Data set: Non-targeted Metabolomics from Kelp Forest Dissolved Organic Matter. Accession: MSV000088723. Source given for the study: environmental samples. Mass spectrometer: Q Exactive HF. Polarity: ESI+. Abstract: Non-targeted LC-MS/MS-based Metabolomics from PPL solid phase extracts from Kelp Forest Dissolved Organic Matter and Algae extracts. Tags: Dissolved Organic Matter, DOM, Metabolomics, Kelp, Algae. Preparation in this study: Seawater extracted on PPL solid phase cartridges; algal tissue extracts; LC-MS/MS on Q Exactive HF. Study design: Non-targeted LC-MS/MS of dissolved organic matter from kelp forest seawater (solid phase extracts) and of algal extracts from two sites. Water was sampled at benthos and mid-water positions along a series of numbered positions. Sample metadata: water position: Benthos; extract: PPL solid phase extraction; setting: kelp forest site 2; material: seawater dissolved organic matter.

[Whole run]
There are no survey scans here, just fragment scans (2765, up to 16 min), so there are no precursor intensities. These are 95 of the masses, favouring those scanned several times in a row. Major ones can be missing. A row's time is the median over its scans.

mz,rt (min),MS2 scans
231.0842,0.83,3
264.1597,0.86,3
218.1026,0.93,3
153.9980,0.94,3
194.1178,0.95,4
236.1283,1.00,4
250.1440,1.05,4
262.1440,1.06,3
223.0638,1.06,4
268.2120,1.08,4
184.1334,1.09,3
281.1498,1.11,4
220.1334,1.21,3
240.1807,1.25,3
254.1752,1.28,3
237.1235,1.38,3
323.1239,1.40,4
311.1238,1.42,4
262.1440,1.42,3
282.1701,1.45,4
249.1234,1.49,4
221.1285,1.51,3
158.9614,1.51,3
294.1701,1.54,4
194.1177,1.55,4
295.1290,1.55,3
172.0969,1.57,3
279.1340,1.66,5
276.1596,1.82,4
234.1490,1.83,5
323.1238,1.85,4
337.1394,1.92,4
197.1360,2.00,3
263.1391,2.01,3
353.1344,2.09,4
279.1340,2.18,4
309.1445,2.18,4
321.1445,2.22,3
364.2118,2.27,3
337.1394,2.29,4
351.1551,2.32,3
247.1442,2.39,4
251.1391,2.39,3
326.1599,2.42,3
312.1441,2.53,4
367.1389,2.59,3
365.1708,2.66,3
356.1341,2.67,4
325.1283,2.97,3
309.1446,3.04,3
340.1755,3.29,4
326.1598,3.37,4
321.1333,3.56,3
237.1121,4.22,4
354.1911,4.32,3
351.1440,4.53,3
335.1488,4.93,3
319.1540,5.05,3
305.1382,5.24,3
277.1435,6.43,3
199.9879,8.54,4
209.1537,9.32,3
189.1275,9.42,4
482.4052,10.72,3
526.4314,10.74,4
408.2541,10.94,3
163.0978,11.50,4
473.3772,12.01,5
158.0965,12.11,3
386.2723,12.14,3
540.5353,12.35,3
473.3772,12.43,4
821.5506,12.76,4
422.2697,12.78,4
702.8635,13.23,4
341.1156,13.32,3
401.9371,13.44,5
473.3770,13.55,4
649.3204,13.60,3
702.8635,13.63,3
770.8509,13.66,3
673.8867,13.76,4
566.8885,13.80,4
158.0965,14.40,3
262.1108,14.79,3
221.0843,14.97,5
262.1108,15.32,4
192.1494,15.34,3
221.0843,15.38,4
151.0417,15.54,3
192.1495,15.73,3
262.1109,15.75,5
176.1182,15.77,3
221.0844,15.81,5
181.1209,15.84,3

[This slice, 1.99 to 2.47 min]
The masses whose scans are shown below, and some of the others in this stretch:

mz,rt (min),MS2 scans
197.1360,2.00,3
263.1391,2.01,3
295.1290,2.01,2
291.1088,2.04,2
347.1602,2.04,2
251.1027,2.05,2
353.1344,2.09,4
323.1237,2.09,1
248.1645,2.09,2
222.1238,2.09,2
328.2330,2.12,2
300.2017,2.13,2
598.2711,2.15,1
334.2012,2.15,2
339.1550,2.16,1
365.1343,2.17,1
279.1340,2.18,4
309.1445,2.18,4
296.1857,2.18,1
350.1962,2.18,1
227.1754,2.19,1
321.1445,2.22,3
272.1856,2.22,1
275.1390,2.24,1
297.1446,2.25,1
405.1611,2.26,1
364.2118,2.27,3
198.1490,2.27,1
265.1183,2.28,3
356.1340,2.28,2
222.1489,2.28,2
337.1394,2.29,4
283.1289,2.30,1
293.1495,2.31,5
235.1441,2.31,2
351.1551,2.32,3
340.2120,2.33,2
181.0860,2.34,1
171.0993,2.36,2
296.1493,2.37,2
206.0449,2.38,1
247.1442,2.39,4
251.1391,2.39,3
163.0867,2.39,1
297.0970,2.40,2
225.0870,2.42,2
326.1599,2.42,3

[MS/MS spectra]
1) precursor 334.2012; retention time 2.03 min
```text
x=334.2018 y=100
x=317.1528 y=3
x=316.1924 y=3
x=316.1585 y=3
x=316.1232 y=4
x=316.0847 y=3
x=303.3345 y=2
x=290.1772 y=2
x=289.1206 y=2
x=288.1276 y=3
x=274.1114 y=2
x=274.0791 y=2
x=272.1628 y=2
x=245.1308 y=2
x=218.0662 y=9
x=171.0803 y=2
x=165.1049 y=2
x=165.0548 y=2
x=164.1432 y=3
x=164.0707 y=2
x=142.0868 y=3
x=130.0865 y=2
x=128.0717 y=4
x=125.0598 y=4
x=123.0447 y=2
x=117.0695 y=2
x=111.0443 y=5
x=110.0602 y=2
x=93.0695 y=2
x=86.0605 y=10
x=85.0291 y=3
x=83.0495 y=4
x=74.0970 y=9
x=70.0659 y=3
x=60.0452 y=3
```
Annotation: Likely formula C19H27NO4 ([M+H]+, ion C19H28NO4+).
Assigned peaks:
60.0452: C2H6NO+
70.0659: C4H8N+
74.0970: C4H12N+
83.0495: C5H7O+
85.0291: C4H5O2+
86.0605: C4H8NO+
93.0695: C7H9+
110.0602: C6H8NO+
111.0443: C6H7O2+
117.0695: C9H9+
123.0447: C7H7O2+
125.0598: C7H9O2+
128.0717: C6H10NO2+
130.0865: C6H12NO2+
142.0868: C7H12NO2+ (loss of C12H16O2)
164.0707: C9H10NO2+ (loss of C10H18O2)
164.1432: C11H18N+ (loss of C8H10O4)
165.0548: C9H9O3+ (loss of C10H19NO)
171.0803: C12H11O+ (loss of C7H17NO3)
316.1924: C19H26NO3+ (loss of H2O)
334.2018: precursor

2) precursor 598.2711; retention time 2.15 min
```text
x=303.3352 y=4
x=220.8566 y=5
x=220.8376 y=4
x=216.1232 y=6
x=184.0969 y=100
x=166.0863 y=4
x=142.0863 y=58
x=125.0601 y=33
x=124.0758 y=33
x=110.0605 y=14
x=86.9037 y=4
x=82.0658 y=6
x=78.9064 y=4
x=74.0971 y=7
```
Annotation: Ion formula probably C25H44NO15+.
Assigned peaks:
74.0971: C4H12N+
82.0658: C5H8N+
110.0605: C6H8NO+
124.0758: C7H10NO+
125.0601: C7H9O2+
142.0863: C7H12NO2+
166.0863: C9H12NO2+
184.0969: C9H14NO3+
216.1232: C10H18NO4+

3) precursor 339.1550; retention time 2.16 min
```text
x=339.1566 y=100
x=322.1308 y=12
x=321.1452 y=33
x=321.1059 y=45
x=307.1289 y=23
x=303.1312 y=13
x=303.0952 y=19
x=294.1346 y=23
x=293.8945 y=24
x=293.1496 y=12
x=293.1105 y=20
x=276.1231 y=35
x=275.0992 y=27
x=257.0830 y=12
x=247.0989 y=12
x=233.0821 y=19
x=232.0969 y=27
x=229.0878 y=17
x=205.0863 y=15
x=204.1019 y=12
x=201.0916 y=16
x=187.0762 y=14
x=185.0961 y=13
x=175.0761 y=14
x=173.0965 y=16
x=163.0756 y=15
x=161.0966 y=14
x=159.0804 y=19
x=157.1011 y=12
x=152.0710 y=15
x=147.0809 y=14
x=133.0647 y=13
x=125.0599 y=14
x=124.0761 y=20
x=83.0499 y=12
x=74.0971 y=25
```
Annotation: Composition C16H23N2O6+; not identified further. This scan alone may not settle the call.
Assigned peaks:
74.0971: C4H12N+
83.0499: C5H7O+
124.0761: C7H10NO+
125.0599: C7H9O2+
133.0647: C9H9O+
147.0809: C10H11O+ (loss of C6H12N2O5)
152.0710: C8H10NO2+ (loss of C8H13NO4)
157.1011: C12H13+ (loss of C4H10N2O6)
159.0804: C11H11O+ (loss of C5H12N2O5)
161.0966: C11H13O+ (loss of C5H10N2O5)
163.0756: C10H11O2+ (loss of C6H12N2O4)
173.0965: C12H13O+ (loss of C4H10N2O5)
175.0761: C11H11O2+ (loss of C5H12N2O4)
185.0961: C13H13O+ (loss of C3H10N2O5)
187.0762: C12H11O2+ (loss of C4H12N2O4)
201.0916: C13H13O2+ (loss of C3H10N2O4)
204.1019: C12H14NO2+ (loss of C4H9NO4)
205.0863: C12H13O3+ (loss of C4H10N2O3)
232.0969: C13H14NO3+ (loss of C3H9NO3)
233.0821: C13H13O4+ (loss of C3H10N2O2)
276.1231: C15H18NO4+ (loss of CH5NO2)
293.1496: C15H21N2O4+ (loss of CH2O2)
294.1346: C15H20NO5+ (loss of CH3NO)
307.1289: C15H19N2O5+ (loss of CH4O)
321.1452: C16H21N2O5+ (loss of H2O)
339.1566: precursor

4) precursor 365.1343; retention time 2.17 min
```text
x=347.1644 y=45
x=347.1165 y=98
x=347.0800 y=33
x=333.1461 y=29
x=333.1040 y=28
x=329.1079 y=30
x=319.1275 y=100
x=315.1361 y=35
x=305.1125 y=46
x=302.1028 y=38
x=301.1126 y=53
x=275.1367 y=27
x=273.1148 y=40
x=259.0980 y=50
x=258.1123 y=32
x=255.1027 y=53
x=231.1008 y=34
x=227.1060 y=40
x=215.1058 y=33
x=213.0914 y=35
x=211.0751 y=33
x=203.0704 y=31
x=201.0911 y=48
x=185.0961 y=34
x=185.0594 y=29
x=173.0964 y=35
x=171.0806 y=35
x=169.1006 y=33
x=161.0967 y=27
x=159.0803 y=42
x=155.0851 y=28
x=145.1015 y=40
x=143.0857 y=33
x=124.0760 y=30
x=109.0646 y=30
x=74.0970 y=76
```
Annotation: Ion formula probably C17H21N2O7+. This ion alone may not settle the call.
Assigned peaks:
74.0970: C4H12N+
109.0646: C7H9O+
124.0760: C7H10NO+
143.0857: C11H11+
145.1015: C11H13+
155.0851: C12H11+
159.0803: C11H11O+
161.0967: C11H13O+
171.0806: C12H11O+ (loss of C5H10N2O6)
173.0964: C12H13O+ (loss of C5H8N2O6)
185.0594: C12H9O2+ (loss of C5H12N2O5)
185.0961: C13H13O+ (loss of C4H8N2O6)
201.0911: C13H13O2+ (loss of C4H8N2O5)
203.0704: C12H11O3+ (loss of C5H10N2O4)
211.0751: C14H11O2+ (loss of C3H10N2O5)
213.0914: C14H13O2+ (loss of C3H8N2O5)
255.1027: C16H15O3+ (loss of CH6N2O4)
258.1123: C15H16NO3+ (loss of C2H5NO4)
259.0980: C15H15O4+ (loss of C2H6N2O3)
302.1028: C16H16NO5+ (loss of CH5NO2)

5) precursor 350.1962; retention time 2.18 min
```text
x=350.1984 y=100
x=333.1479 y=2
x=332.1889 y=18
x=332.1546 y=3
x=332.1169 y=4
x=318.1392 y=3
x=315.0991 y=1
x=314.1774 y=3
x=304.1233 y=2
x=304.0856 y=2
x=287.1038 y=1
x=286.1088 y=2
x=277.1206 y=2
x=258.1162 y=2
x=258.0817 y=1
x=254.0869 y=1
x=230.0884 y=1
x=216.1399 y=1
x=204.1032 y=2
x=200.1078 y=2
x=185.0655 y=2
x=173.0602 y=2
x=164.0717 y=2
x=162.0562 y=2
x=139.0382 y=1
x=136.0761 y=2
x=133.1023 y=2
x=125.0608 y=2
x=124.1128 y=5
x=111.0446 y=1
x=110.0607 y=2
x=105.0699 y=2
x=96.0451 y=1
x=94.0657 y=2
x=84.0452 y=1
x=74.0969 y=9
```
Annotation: Ion formula probably C19H28NO5+.

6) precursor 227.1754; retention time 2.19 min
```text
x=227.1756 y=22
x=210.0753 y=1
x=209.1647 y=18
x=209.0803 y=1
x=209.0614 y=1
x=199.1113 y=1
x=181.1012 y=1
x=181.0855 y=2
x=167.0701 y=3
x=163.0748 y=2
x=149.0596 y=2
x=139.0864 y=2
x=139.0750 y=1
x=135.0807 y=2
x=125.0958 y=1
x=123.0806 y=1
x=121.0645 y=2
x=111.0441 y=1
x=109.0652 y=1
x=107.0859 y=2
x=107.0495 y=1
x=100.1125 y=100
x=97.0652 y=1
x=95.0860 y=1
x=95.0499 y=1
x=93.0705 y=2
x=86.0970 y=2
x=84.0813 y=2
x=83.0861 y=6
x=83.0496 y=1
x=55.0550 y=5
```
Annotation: [M+H]+ of C12H22N2O2; best candidate, uncertain: 1,8-diazacyclotetradecane-2,7-dione, O=C1CCCCC(=O)NCCCCCCN1.
Assigned peaks:
55.0550: C4H7+ (loss of C8H16N2O2)
83.0861: C6H11+ (loss of C6H12N2O2)
100.1125: C6H14N+ (loss of C6H9NO2)
209.1647: C12H21N2O+ (loss of H2O)
227.1756: precursor
Possible structures for C12H22N2O2 [M+H]+ (probability):
62% 1,8-diazacyclotetradecane-2,7-dione, O=C1CCCCC(=O)NCCCCCCN1
38% not listed

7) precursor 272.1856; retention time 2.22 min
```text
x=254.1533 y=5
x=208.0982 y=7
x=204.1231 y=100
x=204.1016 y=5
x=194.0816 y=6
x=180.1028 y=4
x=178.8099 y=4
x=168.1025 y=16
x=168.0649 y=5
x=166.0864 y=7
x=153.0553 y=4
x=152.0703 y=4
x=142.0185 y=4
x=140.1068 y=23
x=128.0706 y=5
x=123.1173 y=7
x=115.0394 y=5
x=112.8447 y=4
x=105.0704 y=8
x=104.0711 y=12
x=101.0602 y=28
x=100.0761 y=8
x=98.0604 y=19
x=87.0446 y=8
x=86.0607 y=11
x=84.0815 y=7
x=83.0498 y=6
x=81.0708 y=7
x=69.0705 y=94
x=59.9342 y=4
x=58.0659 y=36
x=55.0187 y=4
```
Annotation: Ion formula probably C14H26NO4+.
Assigned peaks:
58.0659: C3H8N+
69.0705: C5H9+
81.0708: C6H9+ (loss of C8H17NO4)
83.0498: C5H7O+ (loss of C9H19NO3)
84.0815: C5H10N+ (loss of C9H16O4)
86.0607: C4H8NO+ (loss of C10H18O3)
87.0446: C4H7O2+ (loss of C10H19NO2)
98.0604: C5H8NO+ (loss of C9H18O3)
100.0761: C5H10NO+ (loss of C9H16O3)
101.0602: C5H9O2+ (loss of C9H17NO2)
104.0711: C4H10NO2+ (loss of C10H16O2)
105.0704: C8H9+
115.0394: C5H7O3+ (loss of C9H19NO)
123.1173: C9H15+ (loss of C5H11NO4)
128.0706: C6H10NO2+ (loss of C8H16O2)
140.1068: C8H14NO+ (loss of C6H12O3)
168.1025: C9H14NO2+ (loss of C5H12O2)
204.1231: C9H18NO4+ (loss of C5H8)

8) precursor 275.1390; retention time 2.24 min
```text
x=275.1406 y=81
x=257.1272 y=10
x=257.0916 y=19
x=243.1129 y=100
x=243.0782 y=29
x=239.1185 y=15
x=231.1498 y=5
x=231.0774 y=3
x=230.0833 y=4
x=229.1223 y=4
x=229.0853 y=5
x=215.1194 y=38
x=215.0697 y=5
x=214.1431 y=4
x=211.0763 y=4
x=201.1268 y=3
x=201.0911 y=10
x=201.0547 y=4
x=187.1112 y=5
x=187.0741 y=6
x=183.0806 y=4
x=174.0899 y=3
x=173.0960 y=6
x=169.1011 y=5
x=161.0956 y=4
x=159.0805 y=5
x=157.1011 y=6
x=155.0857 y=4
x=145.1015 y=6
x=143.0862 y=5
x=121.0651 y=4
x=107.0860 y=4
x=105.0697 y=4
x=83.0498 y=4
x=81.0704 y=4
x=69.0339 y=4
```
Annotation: Ion formula probably C15H19N2O3+. This scan alone may not settle the call.
Assigned peaks:
81.0704: C6H9+ (loss of C9H10N2O3)
83.0498: C5H7O+ (loss of C10H12N2O2)
143.0862: C11H11+ (loss of C4H8N2O3)
145.1015: C11H13+ (loss of C4H6N2O3)
157.1011: C12H13+ (loss of C3H6N2O3)
159.0805: C11H11O+ (loss of C4H8N2O2)
169.1011: C13H13+ (loss of C2H6N2O3)
173.0960: C12H13O+ (loss of C3H6N2O2)
183.0806: C13H11O+ (loss of C2H8N2O2)
201.0911: C13H13O2+ (loss of C2H6N2O)
211.0763: C14H11O2+
215.1194: C13H15N2O+ (loss of C2H4O2)
231.1498: C14H19N2O+ (loss of CO2)
239.1185: C15H15N2O+ (loss of 2 H2O)
243.1129: C14H15N2O2+ (loss of CH4O)
275.1406: precursor

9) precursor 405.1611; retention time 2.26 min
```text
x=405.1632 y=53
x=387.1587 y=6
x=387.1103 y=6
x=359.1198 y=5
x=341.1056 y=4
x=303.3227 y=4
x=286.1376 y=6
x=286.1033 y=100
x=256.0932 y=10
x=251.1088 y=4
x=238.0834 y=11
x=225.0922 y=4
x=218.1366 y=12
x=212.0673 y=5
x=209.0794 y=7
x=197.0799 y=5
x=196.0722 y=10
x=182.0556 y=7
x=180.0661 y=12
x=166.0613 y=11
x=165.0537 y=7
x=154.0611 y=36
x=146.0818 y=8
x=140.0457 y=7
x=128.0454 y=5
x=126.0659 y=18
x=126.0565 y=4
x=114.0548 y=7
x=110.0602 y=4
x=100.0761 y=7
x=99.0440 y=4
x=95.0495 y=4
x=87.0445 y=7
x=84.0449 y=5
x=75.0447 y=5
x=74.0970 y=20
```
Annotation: Low-mass fragments fit 154.0611 C6H8N3O2+, 146.0818 C6H12NO3+, 140.0457 C5H6N3O2+, 114.0548 C5H8NO2+, 100.0761 C5H10NO+, 87.0445 C4H7O2+, 84.0449 C4H6NO+, 74.0970 C4H12N+. No confident formula. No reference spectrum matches.

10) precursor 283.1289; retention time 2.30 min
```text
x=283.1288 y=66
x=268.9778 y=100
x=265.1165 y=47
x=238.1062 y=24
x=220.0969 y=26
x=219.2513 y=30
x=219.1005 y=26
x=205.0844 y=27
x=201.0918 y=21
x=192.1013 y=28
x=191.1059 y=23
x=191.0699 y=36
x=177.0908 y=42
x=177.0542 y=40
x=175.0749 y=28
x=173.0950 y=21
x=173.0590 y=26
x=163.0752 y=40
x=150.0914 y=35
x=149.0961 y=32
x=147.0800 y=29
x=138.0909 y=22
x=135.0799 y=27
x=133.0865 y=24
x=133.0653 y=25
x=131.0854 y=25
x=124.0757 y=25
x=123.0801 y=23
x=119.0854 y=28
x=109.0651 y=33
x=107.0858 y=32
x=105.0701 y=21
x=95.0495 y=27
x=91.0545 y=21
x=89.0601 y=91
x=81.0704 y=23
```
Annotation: Composition C13H19N2O5+; not identified further. This ion alone may not settle the call.
Assigned peaks:
81.0704: C6H9+
89.0601: C4H9O2+ (loss of C9H10N2O3)
91.0545: C7H7+ (loss of C6H12N2O5)
95.0495: C6H7O+ (loss of C7H12N2O4)
105.0701: C8H9+ (loss of C5H10N2O5)
107.0858: C8H11+ (loss of C5H8N2O5)
109.0651: C7H9O+ (loss of C6H10N2O4)
119.0854: C9H11+ (loss of C4H8N2O5)
123.0801: C8H11O+ (loss of C5H8N2O4)
124.0757: C7H10NO+ (loss of C6H9NO4)
131.0854: C10H11+ (loss of C3H8N2O5)
133.0653: C9H9O+ (loss of C4H10N2O4)
133.0865: C6H13O3+ (loss of C7H6N2O2)
135.0799: C9H11O+ (loss of C4H8N2O4)
138.0909: C8H12NO+ (loss of C5H7NO4)
147.0800: C10H11O+ (loss of C3H8N2O4)
149.0961: C10H13O+ (loss of C3H6N2O4)
150.0914: C9H12NO+ (loss of C4H7NO4)
163.0752: C10H11O2+ (loss of C3H8N2O3)
175.0749: C11H11O2+ (loss of C2H8N2O3)
177.0542: C10H9O3+ (loss of C3H10N2O2)
177.0908: C11H13O2+ (loss of C2H6N2O3)
191.0699: C11H11O3+ (loss of C2H8N2O2)
220.0969: C12H14NO3+ (loss of CH5NO2)
283.1288: precursor

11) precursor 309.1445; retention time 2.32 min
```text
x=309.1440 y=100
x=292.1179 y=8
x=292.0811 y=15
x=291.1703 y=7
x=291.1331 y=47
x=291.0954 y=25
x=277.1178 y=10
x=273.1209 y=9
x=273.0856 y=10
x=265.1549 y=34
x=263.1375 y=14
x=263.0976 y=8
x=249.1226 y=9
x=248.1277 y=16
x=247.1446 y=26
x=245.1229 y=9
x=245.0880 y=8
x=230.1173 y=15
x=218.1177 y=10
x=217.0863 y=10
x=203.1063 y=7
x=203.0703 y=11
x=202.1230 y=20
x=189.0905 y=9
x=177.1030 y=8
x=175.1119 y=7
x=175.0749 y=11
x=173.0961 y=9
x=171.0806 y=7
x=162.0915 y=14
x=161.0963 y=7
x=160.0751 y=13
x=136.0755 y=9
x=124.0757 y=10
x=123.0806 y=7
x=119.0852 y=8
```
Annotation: Composition C15H21N2O5+; not identified further.
Assigned peaks:
119.0852: C9H11+ (loss of C6H10N2O5)
123.0806: C8H11O+ (loss of C7H10N2O4)
124.0757: C7H10NO+ (loss of C8H11NO4)
136.0755: C8H10NO+ (loss of C7H11NO4)
160.0751: C10H10NO+ (loss of C5H11NO4)
161.0963: C11H13O+ (loss of C4H8N2O4)
162.0915: C10H12NO+ (loss of C5H9NO4)
171.0806: C12H11O+ (loss of C3H10N2O4)
173.0961: C12H13O+ (loss of C3H8N2O4)
175.0749: C11H11O2+ (loss of C4H10N2O3)
175.1119: C12H15O+ (loss of C3H6N2O4)
177.1030: C10H13N2O+ (loss of C5H8O4)
189.0905: C12H13O2+ (loss of C3H8N2O3)
202.1230: C13H16NO+ (loss of C2H5NO4)
203.0703: C12H11O3+ (loss of C3H10N2O2)
203.1063: C13H15O2+ (loss of C2H6N2O3)
217.0863: C13H13O3+ (loss of C2H8N2O2)
218.1177: C13H16NO2+ (loss of C2H5NO3)
230.1173: C14H16NO2+ (loss of CH5NO3)
247.1446: C14H19N2O2+ (loss of CH2O3)
265.1549: C14H21N2O3+ (loss of CO2)
292.1179: C15H18NO5+ (loss of NH3)
309.1440: precursor

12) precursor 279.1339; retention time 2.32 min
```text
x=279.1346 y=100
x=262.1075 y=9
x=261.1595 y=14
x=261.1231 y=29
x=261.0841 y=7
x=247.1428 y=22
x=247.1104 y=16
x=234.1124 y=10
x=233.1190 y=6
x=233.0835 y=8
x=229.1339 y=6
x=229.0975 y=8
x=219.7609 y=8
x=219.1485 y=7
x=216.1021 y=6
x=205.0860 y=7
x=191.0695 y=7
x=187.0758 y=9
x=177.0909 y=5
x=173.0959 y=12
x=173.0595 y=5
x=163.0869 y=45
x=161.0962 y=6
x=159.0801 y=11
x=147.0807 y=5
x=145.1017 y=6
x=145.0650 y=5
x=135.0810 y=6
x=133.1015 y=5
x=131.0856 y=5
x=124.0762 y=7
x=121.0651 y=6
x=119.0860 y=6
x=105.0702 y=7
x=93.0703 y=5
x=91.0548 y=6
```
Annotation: Ion formula probably C14H19N2O4+.
Assigned peaks:
91.0548: C7H7+ (loss of C7H12N2O4)
93.0703: C7H9+ (loss of C7H10N2O4)
105.0702: C8H9+ (loss of C6H10N2O4)
119.0860: C9H11+ (loss of C5H8N2O4)
121.0651: C8H9O+ (loss of C6H10N2O3)
124.0762: C7H10NO+ (loss of C7H9NO3)
131.0856: C10H11+ (loss of C4H8N2O4)
133.1015: C10H13+ (loss of C4H6N2O4)
135.0810: C9H11O+ (loss of C5H8N2O3)
145.0650: C10H9O+ (loss of C4H10N2O3)
145.1017: C11H13+ (loss of C3H6N2O4)
147.0807: C10H11O+ (loss of C4H8N2O3)
159.0801: C11H11O+ (loss of C3H8N2O3)
161.0962: C11H13O+ (loss of C3H6N2O3)
163.0869: C9H11N2O+ (loss of C5H8O3)
173.0595: C11H9O2+ (loss of C3H10N2O2)
173.0959: C12H13O+ (loss of C2H6N2O3)
177.0909: C11H13O2+ (loss of C3H6N2O2)
187.0758: C12H11O2+ (loss of C2H8N2O2)
205.0860: C12H13O3+ (loss of C2H6N2O)
216.1021: C13H14NO2+ (loss of CH5NO2)
229.0975: C13H13N2O2+
234.1124: C13H16NO3+ (loss of CH3NO)
261.1231: C14H17N2O3+ (loss of H2O)
262.1075: C14H16NO4+ (loss of NH3)
279.1346: precursor

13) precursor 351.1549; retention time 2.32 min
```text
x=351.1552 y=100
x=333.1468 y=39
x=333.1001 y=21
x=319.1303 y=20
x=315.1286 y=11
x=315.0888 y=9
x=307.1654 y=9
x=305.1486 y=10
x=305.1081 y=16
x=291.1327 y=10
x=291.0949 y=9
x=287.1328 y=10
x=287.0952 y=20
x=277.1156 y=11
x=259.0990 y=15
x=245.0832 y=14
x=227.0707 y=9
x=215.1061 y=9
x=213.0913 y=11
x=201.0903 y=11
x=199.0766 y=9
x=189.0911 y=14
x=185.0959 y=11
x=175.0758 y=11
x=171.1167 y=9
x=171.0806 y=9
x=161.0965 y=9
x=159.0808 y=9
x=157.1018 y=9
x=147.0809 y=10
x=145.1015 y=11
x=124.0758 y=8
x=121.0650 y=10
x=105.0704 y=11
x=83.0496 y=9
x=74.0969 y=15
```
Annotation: Ion formula probably C17H23N2O6+. This scan alone may not settle the call.
Assigned peaks:
74.0969: C4H12N+
83.0496: C5H7O+
105.0704: C8H9+
121.0650: C8H9O+
124.0758: C7H10NO+
145.1015: C11H13+
147.0809: C10H11O+
157.1018: C12H13+ (loss of C5H10N2O6)
159.0808: C11H11O+ (loss of C6H12N2O5)
161.0965: C11H13O+ (loss of C6H10N2O5)
171.0806: C12H11O+ (loss of C5H12N2O5)
171.1167: C13H15+ (loss of C4H8N2O6)
175.0758: C11H11O2+ (loss of C6H12N2O4)
185.0959: C13H13O+ (loss of C4H10N2O5)
189.0911: C12H13O2+ (loss of C5H10N2O4)
199.0766: C13H11O2+ (loss of C4H12N2O4)
213.0913: C14H13O2+ (loss of C3H10N2O4)
227.0707: C14H11O3+
307.1654: C16H23N2O4+ (loss of CO2)
319.1303: C16H19N2O5+ (loss of CH4O)
351.1552: precursor

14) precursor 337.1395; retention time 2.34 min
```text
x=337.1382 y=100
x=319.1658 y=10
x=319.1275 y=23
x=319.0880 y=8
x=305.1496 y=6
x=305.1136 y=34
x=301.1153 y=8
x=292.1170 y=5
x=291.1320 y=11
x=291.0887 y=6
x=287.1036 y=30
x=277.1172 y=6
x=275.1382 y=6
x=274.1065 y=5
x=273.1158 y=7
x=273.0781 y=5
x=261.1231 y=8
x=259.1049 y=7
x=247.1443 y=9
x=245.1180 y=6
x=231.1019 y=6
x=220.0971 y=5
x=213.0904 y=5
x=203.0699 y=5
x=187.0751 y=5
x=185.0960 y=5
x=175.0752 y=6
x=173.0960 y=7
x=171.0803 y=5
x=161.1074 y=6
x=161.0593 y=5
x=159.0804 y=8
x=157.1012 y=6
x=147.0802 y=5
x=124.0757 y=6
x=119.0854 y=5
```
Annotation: Mass differences fit CH4O to 305.1136, C6H8O6 to 161.1074. Low-mass fragments fit 161.1074 C10H13N2+, 157.1012 C12H13+, 124.0757 C7H10NO+, 119.0854 C9H11+. No confident formula. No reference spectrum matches.

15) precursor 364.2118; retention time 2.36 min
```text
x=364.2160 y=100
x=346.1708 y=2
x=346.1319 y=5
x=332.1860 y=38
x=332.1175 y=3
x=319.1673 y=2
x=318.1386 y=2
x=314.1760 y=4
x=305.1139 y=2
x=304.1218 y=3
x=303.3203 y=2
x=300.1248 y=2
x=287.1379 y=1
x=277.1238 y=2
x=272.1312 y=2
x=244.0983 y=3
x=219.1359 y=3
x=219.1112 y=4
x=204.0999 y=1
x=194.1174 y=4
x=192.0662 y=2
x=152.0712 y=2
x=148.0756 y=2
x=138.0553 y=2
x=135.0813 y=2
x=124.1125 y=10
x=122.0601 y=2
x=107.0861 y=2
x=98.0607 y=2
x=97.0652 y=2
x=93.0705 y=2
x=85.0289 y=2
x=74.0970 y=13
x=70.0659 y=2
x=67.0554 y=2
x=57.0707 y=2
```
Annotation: Mass differences fit CH4O to 332.1860. Formula candidates: C20H30NO5+, score 0.70. Under C20H30NO5+: fragments: 332.1860 C19H26NO4+, 314.1760 C19H24NO3+, 194.1174 C11H16NO2+, 192.0662 C10H10NO3+, 152.0712 C8H10NO2+, 148.0756 C9H10NO+, 138.0553 C7H8NO2+, 135.0813 C9H11O+, 124.1125 C8H14N+, 122.0601 C7H8NO+, 107.0861 C8H11+, 98.0607 C5H8NO+, 97.0652 C6H9O+, 93.0705 C7H9+, 85.0289 C4H5O2+, 74.0970 C4H12N+, 70.0659 C4H8N+, 67.0554 C5H7+, 57.0707 C4H9+. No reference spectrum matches.

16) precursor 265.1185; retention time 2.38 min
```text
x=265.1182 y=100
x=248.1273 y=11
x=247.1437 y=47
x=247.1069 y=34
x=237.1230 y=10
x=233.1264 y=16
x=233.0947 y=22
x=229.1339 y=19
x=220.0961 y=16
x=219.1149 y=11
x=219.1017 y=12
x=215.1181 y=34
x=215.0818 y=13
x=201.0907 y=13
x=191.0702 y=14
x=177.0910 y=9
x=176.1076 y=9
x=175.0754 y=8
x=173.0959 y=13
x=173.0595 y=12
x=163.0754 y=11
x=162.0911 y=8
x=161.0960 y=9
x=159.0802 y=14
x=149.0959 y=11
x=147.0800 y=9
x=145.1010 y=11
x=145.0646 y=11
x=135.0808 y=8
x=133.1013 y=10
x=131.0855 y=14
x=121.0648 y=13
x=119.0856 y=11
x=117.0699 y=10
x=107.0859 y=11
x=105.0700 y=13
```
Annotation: Likely formula C13H16N2O4 ([M+H]+, ion C13H17N2O4+). This scan alone may not settle the call.
Assigned peaks:
105.0700: C8H9+ (loss of C5H8N2O4)
107.0859: C8H11+ (loss of C5H6N2O4)
117.0699: C9H9+ (loss of C4H8N2O4)
119.0856: C9H11+ (loss of C4H6N2O4)
121.0648: C8H9O+ (loss of C5H8N2O3)
131.0855: C10H11+ (loss of C3H6N2O4)
133.1013: C10H13+ (loss of C3H4N2O4)
135.0808: C9H11O+ (loss of C4H6N2O3)
145.0646: C10H9O+ (loss of C3H8N2O3)
145.1010: C11H13+ (loss of C2H4N2O4)
147.0800: C10H11O+ (loss of C3H6N2O3)
149.0959: C10H13O+ (loss of C3H4N2O3)
159.0802: C11H11O+ (loss of C2H6N2O3)
161.0960: C11H13O+ (loss of C2H4N2O3)
162.0911: C10H12NO+ (loss of C3H5NO3)
163.0754: C10H11O2+ (loss of C3H6N2O2)
173.0595: C11H9O2+ (loss of C2H8N2O2)
173.0959: C12H13O+ (loss of CH4N2O3)
175.0754: C11H11O2+ (loss of C2H6N2O2)
176.1076: C11H14NO+ (loss of C2H3NO3)
177.0910: C11H13O2+ (loss of C2H4N2O2)
191.0702: C11H11O3+ (loss of C2H6N2O)
215.0818: C12H11N2O2+
237.1230: C12H17N2O3+ (loss of CO)
265.1182: precursor
Possible structures for C13H16N2O4 [M+H]+ (probability):
26% Phenylacetylglutamine, NC(=O)CCC(NC(=O)Cc1ccccc1)C(=O)O
9% COc1ccc(C2=NNC(=O)CC2CO)cc1OC
3% NC(CC(=O)O)C(=O)NC1c2ccccc2CC1O
3% 4-amino-2-[(4-ethylbenzoyl)amino]-4-oxobutanoic acid, CCc1ccc(C(=O)NC(CC(N)=O)C(=O)O)cc1
59% not listed

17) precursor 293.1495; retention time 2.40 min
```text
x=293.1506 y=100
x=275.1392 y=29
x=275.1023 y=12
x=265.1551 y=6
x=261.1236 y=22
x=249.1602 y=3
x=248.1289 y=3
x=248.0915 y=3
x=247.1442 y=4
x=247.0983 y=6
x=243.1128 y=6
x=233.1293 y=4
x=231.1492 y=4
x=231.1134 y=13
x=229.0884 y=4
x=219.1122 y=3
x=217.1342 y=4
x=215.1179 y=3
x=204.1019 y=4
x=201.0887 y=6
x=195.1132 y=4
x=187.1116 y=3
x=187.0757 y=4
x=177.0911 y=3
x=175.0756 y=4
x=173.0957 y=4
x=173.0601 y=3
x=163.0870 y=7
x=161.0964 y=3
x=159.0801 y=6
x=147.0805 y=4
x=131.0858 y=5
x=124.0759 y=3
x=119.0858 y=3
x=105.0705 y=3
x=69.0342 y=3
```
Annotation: Likely formula C15H20N2O4 ([M+H]+, ion C15H21N2O4+).
Assigned peaks:
69.0342: C4H5O+
105.0705: C8H9+ (loss of C7H12N2O4)
119.0858: C9H11+ (loss of C6H10N2O4)
124.0759: C7H10NO+ (loss of C8H11NO3)
131.0858: C10H11+ (loss of C5H10N2O4)
147.0805: C10H11O+ (loss of C5H10N2O3)
159.0801: C11H11O+ (loss of C4H10N2O3)
161.0964: C11H13O+ (loss of C4H8N2O3)
163.0870: C9H11N2O+ (loss of C6H10O3)
173.0601: C11H9O2+ (loss of C4H12N2O2)
173.0957: C12H13O+ (loss of C3H8N2O3)
175.0756: C11H11O2+ (loss of C4H10N2O2)
177.0911: C11H13O2+ (loss of C4H8N2O2)
187.0757: C12H11O2+ (loss of C3H10N2O2)
187.1116: C13H15O+ (loss of C2H6N2O3)
195.1132: C10H15N2O2+ (loss of C5H6O2)
204.1019: C12H14NO2+ (loss of C3H7NO2)
215.1179: C13H15N2O+ (loss of C2H6O3)
217.1342: C13H17N2O+ (loss of C2H4O3)
231.1134: C13H15N2O2+ (loss of C2H6O2)
231.1492: C14H19N2O+ (loss of CH2O3)
233.1293: C13H17N2O2+ (loss of C2H4O2)
243.1128: C14H15N2O2+
247.1442: C14H19N2O2+ (loss of CH2O2)
248.0915: C13H14NO4+ (loss of C2H7N)
248.1289: C14H18NO3+ (loss of CH3NO)
249.1602: C14H21N2O2+ (loss of CO2)
261.1236: C14H17N2O3+ (loss of CH4O)
265.1551: C14H21N2O3+ (loss of CO)
275.1392: C15H19N2O3+ (loss of H2O)
293.1506: precursor
Possible structures for C15H20N2O4 [M+H]+ (probability):
42% COC(O)C1(C)C(C#N)=C(N)OC2=C1C(=O)CC(C)(C)C2
3% CC12C(=O)N3CCCN4C(=O)C1(C)C1(C)C4(O)OC3C21C
55% not listed

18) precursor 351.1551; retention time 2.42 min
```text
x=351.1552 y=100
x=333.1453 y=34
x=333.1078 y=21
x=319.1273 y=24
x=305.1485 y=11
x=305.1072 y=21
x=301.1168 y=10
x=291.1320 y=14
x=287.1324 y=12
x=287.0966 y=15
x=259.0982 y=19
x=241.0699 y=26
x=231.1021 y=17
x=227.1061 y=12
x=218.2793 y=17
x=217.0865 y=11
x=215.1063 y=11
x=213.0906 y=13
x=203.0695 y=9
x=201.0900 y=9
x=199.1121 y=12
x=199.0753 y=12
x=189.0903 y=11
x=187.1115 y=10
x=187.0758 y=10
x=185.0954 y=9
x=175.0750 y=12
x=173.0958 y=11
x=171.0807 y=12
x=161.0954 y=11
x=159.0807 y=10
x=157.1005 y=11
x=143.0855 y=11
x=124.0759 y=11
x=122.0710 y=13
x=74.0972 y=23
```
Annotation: Ion formula probably C17H23N2O6+.

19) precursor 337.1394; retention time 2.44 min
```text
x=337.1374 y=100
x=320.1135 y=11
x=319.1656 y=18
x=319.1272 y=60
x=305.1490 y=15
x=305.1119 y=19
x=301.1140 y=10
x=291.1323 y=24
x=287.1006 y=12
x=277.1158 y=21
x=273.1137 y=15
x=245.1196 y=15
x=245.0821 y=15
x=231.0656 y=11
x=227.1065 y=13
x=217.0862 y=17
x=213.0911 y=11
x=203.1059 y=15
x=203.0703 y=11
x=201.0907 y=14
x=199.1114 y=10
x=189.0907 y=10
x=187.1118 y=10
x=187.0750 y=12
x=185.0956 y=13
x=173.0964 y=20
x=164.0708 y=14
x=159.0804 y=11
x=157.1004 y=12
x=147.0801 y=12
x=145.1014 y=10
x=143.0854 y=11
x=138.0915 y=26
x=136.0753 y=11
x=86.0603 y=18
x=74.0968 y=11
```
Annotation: Mass differences fit NH3 to 320.1135. Low-mass fragments fit 145.1014 C11H13+, 138.0915 C8H12NO+, 86.0603 C4H8NO+, 74.0968 C4H12N+. No confident formula. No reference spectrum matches.

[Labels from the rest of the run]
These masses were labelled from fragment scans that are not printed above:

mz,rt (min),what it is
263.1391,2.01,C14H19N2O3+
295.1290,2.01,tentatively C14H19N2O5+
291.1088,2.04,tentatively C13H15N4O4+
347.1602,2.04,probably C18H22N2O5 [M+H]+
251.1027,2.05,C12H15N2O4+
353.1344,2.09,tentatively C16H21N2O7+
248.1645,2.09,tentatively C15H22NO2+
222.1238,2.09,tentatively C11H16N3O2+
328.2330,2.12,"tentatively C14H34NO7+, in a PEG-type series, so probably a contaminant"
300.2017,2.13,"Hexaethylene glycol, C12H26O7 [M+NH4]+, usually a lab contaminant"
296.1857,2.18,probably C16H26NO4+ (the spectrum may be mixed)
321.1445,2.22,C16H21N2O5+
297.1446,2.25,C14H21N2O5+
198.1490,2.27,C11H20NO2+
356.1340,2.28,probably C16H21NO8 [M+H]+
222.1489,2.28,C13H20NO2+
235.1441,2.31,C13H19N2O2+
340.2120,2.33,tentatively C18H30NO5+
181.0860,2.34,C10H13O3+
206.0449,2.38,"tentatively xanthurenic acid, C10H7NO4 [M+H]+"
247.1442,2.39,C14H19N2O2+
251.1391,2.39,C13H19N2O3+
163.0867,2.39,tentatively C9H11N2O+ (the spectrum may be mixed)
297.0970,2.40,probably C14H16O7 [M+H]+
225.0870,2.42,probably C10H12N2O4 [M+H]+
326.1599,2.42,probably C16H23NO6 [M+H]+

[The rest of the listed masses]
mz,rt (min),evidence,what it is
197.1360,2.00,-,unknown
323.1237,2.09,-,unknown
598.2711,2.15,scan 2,tentatively C25H44NO15+
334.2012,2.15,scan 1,probably C19H27NO4 [M+H]+
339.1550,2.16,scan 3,probably C16H23N2O6+
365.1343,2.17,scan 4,tentatively C17H21N2O7+
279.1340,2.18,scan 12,tentatively C14H19N2O4+
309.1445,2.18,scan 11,C15H21N2O5+
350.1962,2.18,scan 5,tentatively C19H28NO5+
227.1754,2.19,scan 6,"tentatively 1,8-diazacyclotetradecane-2,7-dione, C12H22N2O2 [M+H]+, usually a lab contaminant"
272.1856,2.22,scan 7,tentatively C14H26NO4+
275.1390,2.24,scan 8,tentatively C15H19N2O3+
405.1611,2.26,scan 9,unknown
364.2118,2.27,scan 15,unknown
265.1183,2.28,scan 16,probably C13H16N2O4 [M+H]+
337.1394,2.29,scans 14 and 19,unknown
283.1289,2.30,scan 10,probably C13H19N2O5+
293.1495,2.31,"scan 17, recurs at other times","probably C15H20N2O4 [M+H]+ (perhaps background, or a peak's tail)"
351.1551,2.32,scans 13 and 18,tentatively C17H23N2O6+
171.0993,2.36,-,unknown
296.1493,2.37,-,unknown